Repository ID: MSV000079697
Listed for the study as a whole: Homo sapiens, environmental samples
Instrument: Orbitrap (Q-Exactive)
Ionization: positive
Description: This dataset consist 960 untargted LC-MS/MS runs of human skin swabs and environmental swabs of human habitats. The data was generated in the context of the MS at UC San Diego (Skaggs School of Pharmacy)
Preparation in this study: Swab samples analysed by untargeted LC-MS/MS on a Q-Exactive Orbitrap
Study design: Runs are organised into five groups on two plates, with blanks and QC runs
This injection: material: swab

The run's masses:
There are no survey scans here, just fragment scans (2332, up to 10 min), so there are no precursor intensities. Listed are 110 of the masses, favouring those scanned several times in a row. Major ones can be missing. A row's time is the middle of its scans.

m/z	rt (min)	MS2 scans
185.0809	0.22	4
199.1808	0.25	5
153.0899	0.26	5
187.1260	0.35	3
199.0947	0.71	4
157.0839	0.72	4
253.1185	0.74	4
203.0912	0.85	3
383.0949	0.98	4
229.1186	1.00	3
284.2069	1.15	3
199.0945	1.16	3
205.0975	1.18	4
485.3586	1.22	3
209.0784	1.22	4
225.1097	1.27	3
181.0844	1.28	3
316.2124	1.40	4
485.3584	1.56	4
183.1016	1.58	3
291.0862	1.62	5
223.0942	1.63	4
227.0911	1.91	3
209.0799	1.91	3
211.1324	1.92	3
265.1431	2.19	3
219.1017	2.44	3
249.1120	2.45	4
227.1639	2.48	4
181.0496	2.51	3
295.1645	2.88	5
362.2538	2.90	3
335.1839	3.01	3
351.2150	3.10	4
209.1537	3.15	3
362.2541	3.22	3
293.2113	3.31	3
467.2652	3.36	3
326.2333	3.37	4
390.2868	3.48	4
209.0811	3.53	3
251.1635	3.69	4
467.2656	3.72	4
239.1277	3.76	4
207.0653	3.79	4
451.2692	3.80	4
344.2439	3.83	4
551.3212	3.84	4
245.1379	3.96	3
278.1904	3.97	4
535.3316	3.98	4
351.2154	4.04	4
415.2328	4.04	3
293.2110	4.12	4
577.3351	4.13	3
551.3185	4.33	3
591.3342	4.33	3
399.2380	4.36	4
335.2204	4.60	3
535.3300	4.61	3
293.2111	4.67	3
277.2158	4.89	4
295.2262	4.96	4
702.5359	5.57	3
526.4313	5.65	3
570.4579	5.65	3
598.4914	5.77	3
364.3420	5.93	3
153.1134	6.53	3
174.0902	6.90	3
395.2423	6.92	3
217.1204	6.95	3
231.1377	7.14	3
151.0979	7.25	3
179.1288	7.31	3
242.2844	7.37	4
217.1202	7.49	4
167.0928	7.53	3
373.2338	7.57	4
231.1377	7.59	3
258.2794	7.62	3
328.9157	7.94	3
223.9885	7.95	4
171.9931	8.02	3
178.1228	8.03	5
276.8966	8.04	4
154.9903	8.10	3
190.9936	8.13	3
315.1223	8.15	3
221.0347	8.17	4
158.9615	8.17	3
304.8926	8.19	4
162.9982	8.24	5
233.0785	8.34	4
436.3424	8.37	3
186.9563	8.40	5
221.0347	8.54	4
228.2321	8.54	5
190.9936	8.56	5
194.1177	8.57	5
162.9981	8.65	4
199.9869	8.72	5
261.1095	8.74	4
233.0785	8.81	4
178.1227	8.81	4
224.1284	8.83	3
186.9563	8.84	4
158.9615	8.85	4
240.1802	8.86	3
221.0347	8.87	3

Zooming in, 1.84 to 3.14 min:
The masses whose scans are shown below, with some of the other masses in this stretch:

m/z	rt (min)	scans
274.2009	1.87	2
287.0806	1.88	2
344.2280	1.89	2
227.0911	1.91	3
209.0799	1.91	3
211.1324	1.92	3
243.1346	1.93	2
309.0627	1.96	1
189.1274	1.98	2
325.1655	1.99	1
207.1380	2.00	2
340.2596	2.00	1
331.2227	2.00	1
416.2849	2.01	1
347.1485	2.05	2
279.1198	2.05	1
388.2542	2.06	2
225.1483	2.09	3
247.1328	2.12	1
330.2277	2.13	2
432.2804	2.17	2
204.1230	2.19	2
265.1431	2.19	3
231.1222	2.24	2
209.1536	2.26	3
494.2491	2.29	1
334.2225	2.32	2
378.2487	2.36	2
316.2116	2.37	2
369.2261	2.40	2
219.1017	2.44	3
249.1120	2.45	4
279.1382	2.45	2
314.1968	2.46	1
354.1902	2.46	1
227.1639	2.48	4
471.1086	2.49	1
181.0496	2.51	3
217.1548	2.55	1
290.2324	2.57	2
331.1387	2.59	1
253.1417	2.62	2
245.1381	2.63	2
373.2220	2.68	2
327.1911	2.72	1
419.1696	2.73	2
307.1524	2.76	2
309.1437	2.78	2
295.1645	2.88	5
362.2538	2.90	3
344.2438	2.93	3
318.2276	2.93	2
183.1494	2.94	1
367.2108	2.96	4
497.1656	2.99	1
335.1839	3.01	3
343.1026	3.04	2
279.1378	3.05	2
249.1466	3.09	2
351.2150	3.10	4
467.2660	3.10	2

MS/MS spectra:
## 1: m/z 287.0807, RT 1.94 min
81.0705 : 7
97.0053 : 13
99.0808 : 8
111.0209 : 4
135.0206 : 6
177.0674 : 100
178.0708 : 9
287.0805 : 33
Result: [M+H]+ of C9H20O6P2, probably CCC1(COP(C)(=O)OC)COP(C)(=O)OC1. (p = 0.78).
Assigned peaks: 287.0805 = C9H21O6P2+ (precursor) | 177.0674 = C7H14O3P+ from *CC1(CC)COP(C)(=O)OC1 | 135.0206 = C4H8O3P+ (C5H13O3P lost) | 111.0209 = C2H8O3P+ (C7H13O3P lost) | 99.0808 = C6H11O+ (C3H10O5P2 lost) | 97.0053 = CH6O3P+ (C8H15O3P lost) | 81.0705 = C6H9+
Chance of each structure for C9H20O6P2 [M+H]+: CCC1(COP(C)(=O)OC)COP(C)(=O)OC1 78% | something else 22%

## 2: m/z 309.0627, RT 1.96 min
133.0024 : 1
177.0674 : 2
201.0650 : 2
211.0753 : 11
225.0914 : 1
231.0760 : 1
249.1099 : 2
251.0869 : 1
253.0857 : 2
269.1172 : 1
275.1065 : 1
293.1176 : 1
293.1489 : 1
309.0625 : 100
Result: Appears at about the same time as scan 1, and together they fit one molecule, C9H20O6P2, as [M+H]+ there and [M+Na]+ here. So this ion is probably C9H20NaO6P2+.

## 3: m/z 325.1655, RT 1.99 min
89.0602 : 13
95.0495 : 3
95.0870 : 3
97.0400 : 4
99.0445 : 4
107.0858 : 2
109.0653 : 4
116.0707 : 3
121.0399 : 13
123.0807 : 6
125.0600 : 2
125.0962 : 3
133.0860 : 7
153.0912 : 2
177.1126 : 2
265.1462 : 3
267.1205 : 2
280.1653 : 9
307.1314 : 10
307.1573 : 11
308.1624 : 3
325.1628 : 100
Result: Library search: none. No confident formula. Losses from the precursor: C2H4O2 to 265.1462. Small ions: 125.0600 C7H9O2+, 116.0707 C5H10NO2+, 109.0653 C7H9O+, 107.0858 C8H11+, 99.0445 C5H7O2+, 97.0400 C4H5N2O+, 95.0495 C6H7O+, 89.0602 C4H9O2+. Often a marker: 89.0602 (polyethylene glycol unit); isomers are possible.

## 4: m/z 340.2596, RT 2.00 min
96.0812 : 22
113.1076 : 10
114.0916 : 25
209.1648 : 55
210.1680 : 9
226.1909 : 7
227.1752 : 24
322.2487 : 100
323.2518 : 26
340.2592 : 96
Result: Tentatively O=C1CCCCCNC(=O)CCCCCNC(=O)CCCCCN1 (C18H33N3O3, [M+H]+). (p = 0.52).
Assigned peaks: 340.2592 = C18H34N3O3+ (precursor) | 322.2487 = C18H32N3O2+ (H2O lost) | 227.1752 = C12H23N2O2+ (C6H11NO lost) | 226.1909 = C12H24N3O+ (C6H10O2 lost) | 209.1648 = C12H21N2O+ (C6H13NO2 lost) | 114.0916 = C6H12NO+ | 113.1076 = C6H13N2+ | 96.0812 = C6H10N+
Chance of each structure: O=C1CCCCCNC(=O)CCCCCNC(=O)CCCCCN1 as [M+H]+ 52% | 6-[6-(6-aminohexanoylamino)hexanoylamino]hexanoic acid, NCCCCCC(=O)NCCCCCC(=O)NCCCCCC(=O)O as [M+H-H2O]+ 4% | something else 44%

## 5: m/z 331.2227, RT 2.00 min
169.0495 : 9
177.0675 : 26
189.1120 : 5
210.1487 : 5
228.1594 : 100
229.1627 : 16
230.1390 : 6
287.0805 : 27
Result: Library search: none. Formula candidates: C16H31N2O5+ 0.08.

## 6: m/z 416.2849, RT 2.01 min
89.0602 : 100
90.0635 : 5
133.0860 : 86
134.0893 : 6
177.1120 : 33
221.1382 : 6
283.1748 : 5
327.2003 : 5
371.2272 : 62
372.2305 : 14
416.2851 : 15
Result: Ion C18H42NO9+, likely [M+NH4]+ of C18H38O9; structure open. (p = 0.84).
Assigned peaks: 416.2851 = C18H42NO9+ (precursor) | 371.2272 = C16H35O9+ (C2H7N lost) | 327.2003 = C14H31O8+ (C4H11NO lost) | 283.1748 = C12H27O7+ (C6H15NO2 lost) | 221.1382 = C10H21O5+ | 177.1120 = C8H17O4+ | 133.0860 = C6H13O3+ | 89.0602 = C4H9O2+
Chance of each structure for C18H38O9 [M+NH4]+: 3,6,9,12,15,18,21,24-octaoxahexacosan-1-ol, CCOCCOCCOCCOCCOCCOCCOCCOCCO 41% | something else 59%

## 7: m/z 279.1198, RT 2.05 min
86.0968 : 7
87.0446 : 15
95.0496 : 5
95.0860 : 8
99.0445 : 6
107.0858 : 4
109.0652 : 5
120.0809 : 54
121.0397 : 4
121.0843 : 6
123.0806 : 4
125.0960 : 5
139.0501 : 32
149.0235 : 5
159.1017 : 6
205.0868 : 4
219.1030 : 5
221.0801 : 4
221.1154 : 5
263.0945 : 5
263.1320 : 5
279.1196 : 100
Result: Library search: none. Formula candidates: C11H23N2O2S2+ 0.13. Small ions: 109.0652 C7H9O+, 107.0858 C8H11+, 99.0445 C5H7O2+, 95.0860 C7H11+, 95.0496 C6H7O+, 87.0446 C4H7O2+, 86.0968 C5H12N+.

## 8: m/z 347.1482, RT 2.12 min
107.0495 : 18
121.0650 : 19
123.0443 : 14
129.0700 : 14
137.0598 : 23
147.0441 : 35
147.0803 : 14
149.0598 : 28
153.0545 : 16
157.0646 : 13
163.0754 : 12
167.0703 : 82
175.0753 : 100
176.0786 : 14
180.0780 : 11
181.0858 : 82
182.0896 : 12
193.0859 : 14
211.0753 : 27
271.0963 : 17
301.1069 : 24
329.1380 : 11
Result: Ion formula C19H23O6+; adduct and structure open. (p = 1.00).
Assigned peaks: 329.1380 = C19H21O5+ (H2O lost) | 301.1069 = C17H17O5+ (C2H6O lost) | 271.0963 = C16H15O4+ (C3H8O2 lost) | 211.0753 = C14H11O2+ (C5H12O4 lost) | 193.0859 = C11H13O3+ (C8H10O3 lost) | 181.0858 = C10H13O3+ (C9H10O3 lost) | 180.0780 = C10H12O3+• | 175.0753 = C11H11O2+ (C8H12O4 lost) | 167.0703 = C9H11O3+ (C10H12O3 lost) | 163.0754 = C10H11O2+ (C9H12O4 lost) | 157.0646 = C11H9O+ (C8H14O5 lost) | 153.0545 = C8H9O3+ (C11H14O3 lost) | 149.0598 = C9H9O2+ (C10H14O4 lost) | 147.0803 = C10H11O+ | 147.0441 = C9H7O2+ | 137.0598 = C8H9O2+ | 129.0700 = C10H9+ | 123.0443 = C7H7O2+ | 121.0650 = C8H9O+ | 107.0495 = C7H7O+

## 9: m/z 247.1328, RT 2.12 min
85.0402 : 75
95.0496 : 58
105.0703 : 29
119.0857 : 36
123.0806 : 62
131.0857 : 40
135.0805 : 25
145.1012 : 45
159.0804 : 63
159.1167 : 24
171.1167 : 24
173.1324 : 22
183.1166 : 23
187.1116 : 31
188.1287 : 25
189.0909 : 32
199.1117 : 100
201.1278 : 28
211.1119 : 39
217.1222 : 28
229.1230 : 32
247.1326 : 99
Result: Ion formula C15H19O3+; adduct and structure open. May be an in-source fragment. (p = 1.00).
Assigned peaks: 247.1326 = C15H19O3+ (precursor) | 229.1230 = C15H17O2+ (H2O lost) | 217.1222 = C14H17O2+ (CH2O lost) | 211.1119 = C15H15O+ (2 H2O lost) | 201.1278 = C14H17O+ (CH2O2 lost) | 199.1117 = C14H15O+ (CH4O2 lost) | 189.0909 = C12H13O2+ (C3H6O lost) | 187.1116 = C13H15O+ (C2H4O2 lost) | 183.1166 = C14H15+ (CH2O2 + H2O lost) | 173.1324 = C13H17+ (C2H2O3 lost) | 171.1167 = C13H15+ (C2H4O3 lost) | 159.1167 = C12H15+ (C3H4O3 lost) | 159.0804 = C11H11O+ (C4H8O2 lost) | 145.1012 = C11H13+ (C4H6O3 lost) | 131.0857 = C10H11+ (C5H8O3 lost) | 119.0857 = C9H11+ (C6H8O3 lost) | 105.0703 = C8H9+ (C7H10O3 lost) | 95.0496 = C6H7O+ (C9H12O2 lost)

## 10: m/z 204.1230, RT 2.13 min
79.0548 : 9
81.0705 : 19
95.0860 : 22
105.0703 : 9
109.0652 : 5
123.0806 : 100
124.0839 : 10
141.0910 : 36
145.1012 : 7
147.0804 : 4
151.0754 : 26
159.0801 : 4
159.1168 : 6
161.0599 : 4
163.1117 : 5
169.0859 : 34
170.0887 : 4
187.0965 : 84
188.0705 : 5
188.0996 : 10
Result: Ion formula C9H18NO4+; adduct and structure open. (p = 1.00).
Assigned peaks: 187.0965 = C9H15O4+ (NH3 lost) | 169.0859 = C9H13O3+ (H2O + NH3 lost) | 151.0754 = C9H11O2+ (2 H2O + NH3 lost) | 141.0910 = C8H13O2+ (CH5NO2 lost) | 109.0652 = C7H9O+ | 105.0703 = C8H9+ | 95.0860 = C7H11+ (C2H7NO4 lost) | 81.0705 = C6H9+ (C3H9NO4 lost) | 79.0548 = C6H7+

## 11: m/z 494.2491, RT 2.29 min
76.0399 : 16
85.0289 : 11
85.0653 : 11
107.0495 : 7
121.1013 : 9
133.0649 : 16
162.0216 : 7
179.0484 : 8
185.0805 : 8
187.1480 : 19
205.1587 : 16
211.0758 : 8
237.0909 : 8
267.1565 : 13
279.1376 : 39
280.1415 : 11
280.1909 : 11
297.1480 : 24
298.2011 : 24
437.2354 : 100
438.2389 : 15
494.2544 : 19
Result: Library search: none. No confident formula. Small ions: 121.1013 C9H13+, 107.0495 C7H7O+, 85.0653 C5H9O+, 85.0289 C4H5O2+, 76.0399 C2H6NO2+.

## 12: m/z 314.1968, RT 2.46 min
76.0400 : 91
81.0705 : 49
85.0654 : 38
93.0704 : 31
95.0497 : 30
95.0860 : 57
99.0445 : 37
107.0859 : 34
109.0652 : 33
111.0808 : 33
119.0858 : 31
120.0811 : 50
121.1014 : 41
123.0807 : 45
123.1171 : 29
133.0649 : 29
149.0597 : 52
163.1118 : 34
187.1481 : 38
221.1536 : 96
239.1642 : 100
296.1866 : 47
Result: Ion formula C16H28NO5+; adduct and structure open. (p = 0.97).
Assigned peaks: 296.1866 = C16H26NO4+ (H2O lost) | 239.1642 = C14H23O3+ (C2H5NO2 lost) | 221.1536 = C14H21O2+ (C2H7NO3 lost) | 187.1481 = C14H19+ | 163.1118 = C11H15O+ (C5H13NO4 lost) | 149.0597 = C9H9O2+ | 133.0649 = C9H9O+ | 123.1171 = C9H15+ (C7H13NO5 lost) | 121.1014 = C9H13+ (C7H15NO5 lost) | 120.0811 = C8H10N+ (C8H18O5 lost) | 119.0858 = C9H11+ (C7H17NO5 lost) | 111.0808 = C7H11O+ | 109.0652 = C7H9O+ | 107.0859 = C8H11+ | 99.0445 = C5H7O2+ | 95.0860 = C7H11+ | 95.0497 = C6H7O+ | 93.0704 = C7H9+ | 85.0654 = C5H9O+ | 81.0705 = C6H9+ | 76.0400 = C2H6NO2+

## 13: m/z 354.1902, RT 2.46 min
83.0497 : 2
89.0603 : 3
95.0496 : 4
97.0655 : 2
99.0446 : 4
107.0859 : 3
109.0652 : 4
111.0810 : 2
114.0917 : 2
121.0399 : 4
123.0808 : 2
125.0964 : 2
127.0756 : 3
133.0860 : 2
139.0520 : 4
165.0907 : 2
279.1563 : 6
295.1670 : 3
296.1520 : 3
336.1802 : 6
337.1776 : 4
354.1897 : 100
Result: Tentative composition C16H29NNaO6+. A better scan would help confirm this. (p = 0.65).
Assigned peaks: 354.1897 = C16H29NNaO6+ (precursor) | 336.1802 = C16H27NNaO5+ (H2O lost) | 279.1563 = C14H24NaO4+ (C2H5NO2 lost) | 165.0907 = C10H13O2+ | 133.0860 = C6H13O3+ | 127.0756 = C7H11O2+ | 114.0917 = C6H12NO+ | 111.0810 = C7H11O+ | 109.0652 = C7H9O+ | 107.0859 = C8H11+ | 99.0446 = C5H7O2+ | 97.0655 = C6H9O+ | 95.0496 = C6H7O+ | 89.0603 = C4H9O2+ | 83.0497 = C5H7O+

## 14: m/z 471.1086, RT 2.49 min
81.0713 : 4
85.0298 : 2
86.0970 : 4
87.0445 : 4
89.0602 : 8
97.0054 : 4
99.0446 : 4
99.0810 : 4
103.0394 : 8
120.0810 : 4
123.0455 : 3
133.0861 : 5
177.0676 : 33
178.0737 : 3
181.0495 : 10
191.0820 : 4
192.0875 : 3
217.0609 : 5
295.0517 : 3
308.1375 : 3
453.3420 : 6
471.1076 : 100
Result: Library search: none. No confident formula. Small ions: 120.0810 C8H10N+, 103.0394 C4H7O3+, 99.0810 C6H11O+, 99.0446 C5H7O2+, 89.0602 C4H9O2+, 87.0445 C4H7O2+, 86.0970 C5H12N+. Often a marker: 89.0602 (polyethylene glycol unit); isomers are possible.

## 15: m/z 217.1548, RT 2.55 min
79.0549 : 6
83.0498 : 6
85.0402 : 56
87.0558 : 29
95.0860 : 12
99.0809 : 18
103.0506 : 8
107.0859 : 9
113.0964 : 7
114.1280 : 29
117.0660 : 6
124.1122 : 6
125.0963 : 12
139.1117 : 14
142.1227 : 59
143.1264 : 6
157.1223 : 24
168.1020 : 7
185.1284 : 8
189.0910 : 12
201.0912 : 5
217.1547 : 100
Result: Tentative composition C10H21N2O3+. (p = 0.81).
Assigned peaks: 217.1547 = C10H21N2O3+ (precursor) | 185.1284 = C9H17N2O2+ (CH4O lost) | 168.1020 = C9H14NO2+ | 157.1223 = C9H17O2+ (CH4N2O lost) | 142.1227 = C8H16NO+ (C2H5NO2 lost) | 139.1117 = C9H15O+ (CH6N2O2 lost) | 124.1122 = C8H14N+ (C2H7NO3 lost) | 117.0660 = C4H9N2O2+ (C6H12O lost) | 114.1280 = C7H16N+ (C3H5NO3 lost) | 113.0964 = C7H13O+ (C3H8N2O2 lost) | 107.0859 = C8H11+ | 103.0506 = C3H7N2O2+ (C7H14O lost) | 99.0809 = C6H11O+ (C4H10N2O2 lost) | 95.0860 = C7H11+ (C3H10N2O3 lost) | 87.0558 = C3H7N2O+ (C7H14O2 lost) | 85.0402 = C3H5N2O+ (C7H16O2 lost) | 83.0498 = C5H7O+ (C5H14N2O2 lost) | 79.0549 = C6H7+

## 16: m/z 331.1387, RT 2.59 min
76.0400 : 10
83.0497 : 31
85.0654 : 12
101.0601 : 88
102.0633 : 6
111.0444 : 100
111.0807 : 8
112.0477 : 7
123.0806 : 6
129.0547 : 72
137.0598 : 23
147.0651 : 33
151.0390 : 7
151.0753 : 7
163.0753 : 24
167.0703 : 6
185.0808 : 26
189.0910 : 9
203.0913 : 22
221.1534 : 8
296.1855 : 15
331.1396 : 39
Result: Ion C15H23O8+, likely [M+H]+ of C15H22O8; structure open. (p = 0.74).
Assigned peaks: 331.1396 = C15H23O8+ (precursor) | 203.0913 = C9H15O5+ (C6H8O3 lost) | 189.0910 = C12H13O2+ | 185.0808 = C9H13O4+ (C6H10O4 lost) | 167.0703 = C9H11O3+ (C6H12O5 lost) | 163.0753 = C10H11O2+ (C5H12O6 lost) | 151.0753 = C9H11O2+ (C6H12O6 lost) | 151.0390 = C8H7O3+ (C7H16O5 lost) | 147.0651 = C6H11O4+ (C9H12O4 lost) | 137.0598 = C8H9O2+ (C7H14O6 lost) | 129.0547 = C6H9O3+ | 111.0807 = C7H11O+ | 111.0444 = C6H7O2+ | 101.0601 = C5H9O2+ | 85.0654 = C5H9O+ | 83.0497 = C5H7O+

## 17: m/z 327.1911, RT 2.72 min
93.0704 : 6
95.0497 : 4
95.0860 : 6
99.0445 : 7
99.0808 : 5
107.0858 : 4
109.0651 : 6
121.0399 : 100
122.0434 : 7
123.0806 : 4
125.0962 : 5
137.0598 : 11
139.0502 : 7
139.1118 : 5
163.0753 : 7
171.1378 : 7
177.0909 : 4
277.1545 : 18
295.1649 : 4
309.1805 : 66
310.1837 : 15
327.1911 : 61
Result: Best formula C16H26N2O5 as [M+H]+; not identified further.
Assigned peaks: 327.1911 = C16H27N2O5+ (precursor) | 309.1805 = C16H25N2O4+ (H2O lost) | 295.1649 = C15H23N2O4+ (CH4O lost) | 277.1545 = C15H21N2O3+ | 177.0909 = C11H13O2+ (C5H14N2O3 lost) | 171.1378 = C10H19O2+ (C6H8N2O3 lost) | 163.0753 = C10H11O2+ (C6H16N2O3 lost) | 139.1118 = C9H15O+ (C7H12N2O4 lost) | 139.0502 = C6H7N2O2+ (C10H20O3 lost) | 137.0598 = C8H9O2+ (C8H18N2O3 lost) | 121.0399 = C6H5N2O+ | 109.0651 = C7H9O+ | 107.0858 = C8H11+ | 99.0808 = C6H11O+ | 99.0445 = C5H7O2+ | 95.0860 = C7H11+ | 95.0497 = C6H7O+ | 93.0704 = C7H9+

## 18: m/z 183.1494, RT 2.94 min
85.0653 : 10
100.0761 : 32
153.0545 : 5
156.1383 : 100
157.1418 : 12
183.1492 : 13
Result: Ion C10H19N2O+, likely [M+H]+ of C10H18N2O; structure open. (p = 0.99).
Assigned peaks: 183.1492 = C10H19N2O+ (precursor) | 156.1383 = C9H18NO+ (HCN lost) | 100.0761 = C5H10NO+ (C5H9N lost) | 85.0653 = C5H9O+ (C5H10N2 lost)

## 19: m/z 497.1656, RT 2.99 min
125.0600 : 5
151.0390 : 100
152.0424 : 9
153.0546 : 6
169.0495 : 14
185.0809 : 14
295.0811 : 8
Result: Ion formula C23H29O12+; adduct and structure open. (p = 1.00).
Assigned peaks: 295.0811 = C14H15O7+ | 185.0809 = C9H13O4+ | 169.0495 = C8H9O4+ | 153.0546 = C8H9O3+ | 151.0390 = C8H7O3+ | 125.0600 = C7H9O2+

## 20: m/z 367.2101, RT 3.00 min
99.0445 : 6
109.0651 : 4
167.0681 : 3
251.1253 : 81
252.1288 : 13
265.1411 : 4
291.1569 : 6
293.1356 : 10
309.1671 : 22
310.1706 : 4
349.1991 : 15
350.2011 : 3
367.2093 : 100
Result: Ion formula C18H32NaO6+; adduct and structure open. Another ion of the same compound would help confirm this. (p = 0.95).
Assigned peaks: 367.2093 = C18H32NaO6+ (precursor) | 349.1991 = C18H30NaO5+ (H2O lost) | 309.1671 = C15H26NaO5+ (C3H6O lost) | 293.1356 = C14H22NaO5+ (C4H10O lost) | 291.1569 = C15H24NaO4+ (C3H8O2 lost) | 265.1411 = C13H22NaO4+ (C5H10O2 lost) | 251.1253 = C12H20NaO4+ (C6H12O2 lost) | 167.0681 = C7H12NaO3+ | 109.0651 = C7H9O+ | 99.0445 = C5H7O2+

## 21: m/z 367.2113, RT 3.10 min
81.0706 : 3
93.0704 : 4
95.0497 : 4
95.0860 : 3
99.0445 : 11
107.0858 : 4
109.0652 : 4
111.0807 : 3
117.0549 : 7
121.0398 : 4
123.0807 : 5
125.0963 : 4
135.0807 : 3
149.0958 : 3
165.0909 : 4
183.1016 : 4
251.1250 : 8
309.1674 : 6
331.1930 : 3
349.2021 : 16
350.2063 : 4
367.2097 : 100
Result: Tentative composition C18H32NaO6+. (p = 0.77).
Assigned peaks: 367.2097 = C18H32NaO6+ (precursor) | 309.1674 = C15H26NaO5+ (C3H6O lost) | 251.1250 = C12H20NaO4+ (C6H12O2 lost) | 183.1016 = C10H15O3+ (C8H17NaO3 lost) | 165.0909 = C10H13O2+ | 149.0958 = C10H13O+ | 117.0549 = C5H9O3+ | 111.0807 = C7H11O+ | 109.0652 = C7H9O+ | 107.0858 = C8H11+ | 99.0445 = C5H7O2+ | 95.0860 = C7H11+ | 95.0497 = C6H7O+ | 93.0704 = C7H9+ | 81.0706 = C6H9+

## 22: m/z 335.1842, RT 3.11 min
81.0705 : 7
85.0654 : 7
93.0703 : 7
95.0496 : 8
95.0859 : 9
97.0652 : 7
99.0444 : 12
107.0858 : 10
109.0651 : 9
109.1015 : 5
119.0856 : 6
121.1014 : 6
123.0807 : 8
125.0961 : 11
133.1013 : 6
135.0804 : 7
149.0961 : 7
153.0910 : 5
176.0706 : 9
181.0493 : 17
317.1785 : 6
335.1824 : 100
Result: Ion C17H28NaO5+, likely [M+Na]+ of C17H28O5; structure open. A better scan would help confirm this. (p = 0.71).
Assigned peaks: 335.1824 = C17H28NaO5+ (precursor) | 181.0493 = C9H9O4+ | 153.0910 = C9H13O2+ (C8H15NaO3 lost) | 149.0961 = C10H13O+ (C7H15NaO4 lost) | 133.1013 = C10H13+ | 121.1014 = C9H13+ | 119.0856 = C9H11+ | 109.1015 = C8H13+ | 109.0651 = C7H9O+ | 107.0858 = C8H11+ | 99.0444 = C5H7O2+ | 97.0652 = C6H9O+ | 95.0859 = C7H11+ | 95.0496 = C6H7O+ | 93.0703 = C7H9+ | 85.0654 = C5H9O+ | 81.0705 = C6H9+

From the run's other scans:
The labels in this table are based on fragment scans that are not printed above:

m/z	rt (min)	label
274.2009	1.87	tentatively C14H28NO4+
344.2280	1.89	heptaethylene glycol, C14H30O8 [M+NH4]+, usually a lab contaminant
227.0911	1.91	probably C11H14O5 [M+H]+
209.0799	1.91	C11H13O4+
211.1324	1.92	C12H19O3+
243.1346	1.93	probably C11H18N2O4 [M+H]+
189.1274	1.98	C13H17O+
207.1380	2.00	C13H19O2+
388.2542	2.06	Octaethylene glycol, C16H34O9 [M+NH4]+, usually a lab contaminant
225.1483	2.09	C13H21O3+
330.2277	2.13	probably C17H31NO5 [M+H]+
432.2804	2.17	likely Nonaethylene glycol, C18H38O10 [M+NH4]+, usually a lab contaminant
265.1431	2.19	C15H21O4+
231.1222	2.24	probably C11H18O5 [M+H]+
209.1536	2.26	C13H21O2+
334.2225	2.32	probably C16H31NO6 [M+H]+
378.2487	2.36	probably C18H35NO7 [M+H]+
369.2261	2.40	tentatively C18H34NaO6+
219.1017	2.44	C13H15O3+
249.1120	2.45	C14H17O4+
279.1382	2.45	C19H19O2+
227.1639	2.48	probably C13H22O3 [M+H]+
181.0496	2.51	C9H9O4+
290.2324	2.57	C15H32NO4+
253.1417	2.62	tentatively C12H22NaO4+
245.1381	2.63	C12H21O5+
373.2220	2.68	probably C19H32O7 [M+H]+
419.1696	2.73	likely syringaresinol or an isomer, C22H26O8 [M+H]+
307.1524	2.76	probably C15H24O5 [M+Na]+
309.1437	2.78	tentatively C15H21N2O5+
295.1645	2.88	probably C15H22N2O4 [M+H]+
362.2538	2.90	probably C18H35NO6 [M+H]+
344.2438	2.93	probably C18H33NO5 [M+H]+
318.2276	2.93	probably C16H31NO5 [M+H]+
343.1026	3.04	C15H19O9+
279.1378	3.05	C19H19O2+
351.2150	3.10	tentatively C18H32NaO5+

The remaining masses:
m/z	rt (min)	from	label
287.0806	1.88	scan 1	likely CCC1(COP(C)(=O)OC)COP(C)(=O)OC1, C9H20O6P2 [M+H]+, usually a lab contaminant
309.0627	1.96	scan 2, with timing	probably [M+Na]+ of the molecule that gives 287.0806 (likely CCC1(COP(C)(=O)OC)COP(C)(=O)OC1), usually a lab contaminant
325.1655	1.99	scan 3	unknown
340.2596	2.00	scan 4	tentatively O=C1CCCCCNC(=O)CCCCCNC(=O)CCCCCN1, C18H33N3O3 [M+H]+, usually a lab contaminant
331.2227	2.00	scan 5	unknown
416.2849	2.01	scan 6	probably C18H38O9 [M+NH4]+, in a PEG-type series, so probably a contaminant
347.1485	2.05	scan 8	C19H23O6+
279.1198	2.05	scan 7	unknown
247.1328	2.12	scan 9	C15H19O3+
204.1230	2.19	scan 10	C9H18NO4+
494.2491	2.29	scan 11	unknown
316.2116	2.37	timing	probably [M+H-H2O]+ of the molecule that gives 334.2225 (C16H31NO6)
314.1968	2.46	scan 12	C16H28NO5+
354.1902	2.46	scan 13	tentatively C16H29NNaO6+
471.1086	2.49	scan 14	unknown
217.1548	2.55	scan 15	tentatively C10H21N2O3+
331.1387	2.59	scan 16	probably C15H22O8 [M+H]+
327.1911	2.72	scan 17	probably C16H26N2O5 [M+H]+
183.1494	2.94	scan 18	probably C10H18N2O [M+H]+
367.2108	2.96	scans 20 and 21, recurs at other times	probably C18H32NaO6+ (perhaps background, or a peak's tail)
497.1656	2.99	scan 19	C23H29O12+
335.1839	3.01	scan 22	probably C17H28O5 [M+Na]+
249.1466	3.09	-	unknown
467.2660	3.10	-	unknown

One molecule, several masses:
- At 1.88 min, 2 masses probably come from one molecule, likely CCC1(COP(C)(=O)OC)COP(C)(=O)OC1 (C9H20O6P2), usually a lab contaminant: 287.0806 [M+H]+ and 309.0627 [M+Na]+.
- At 2.32 min, 2 masses probably come from one molecule, C16H31NO6: 334.2225 [M+H]+ and 316.2116 [M+H-H2O]+.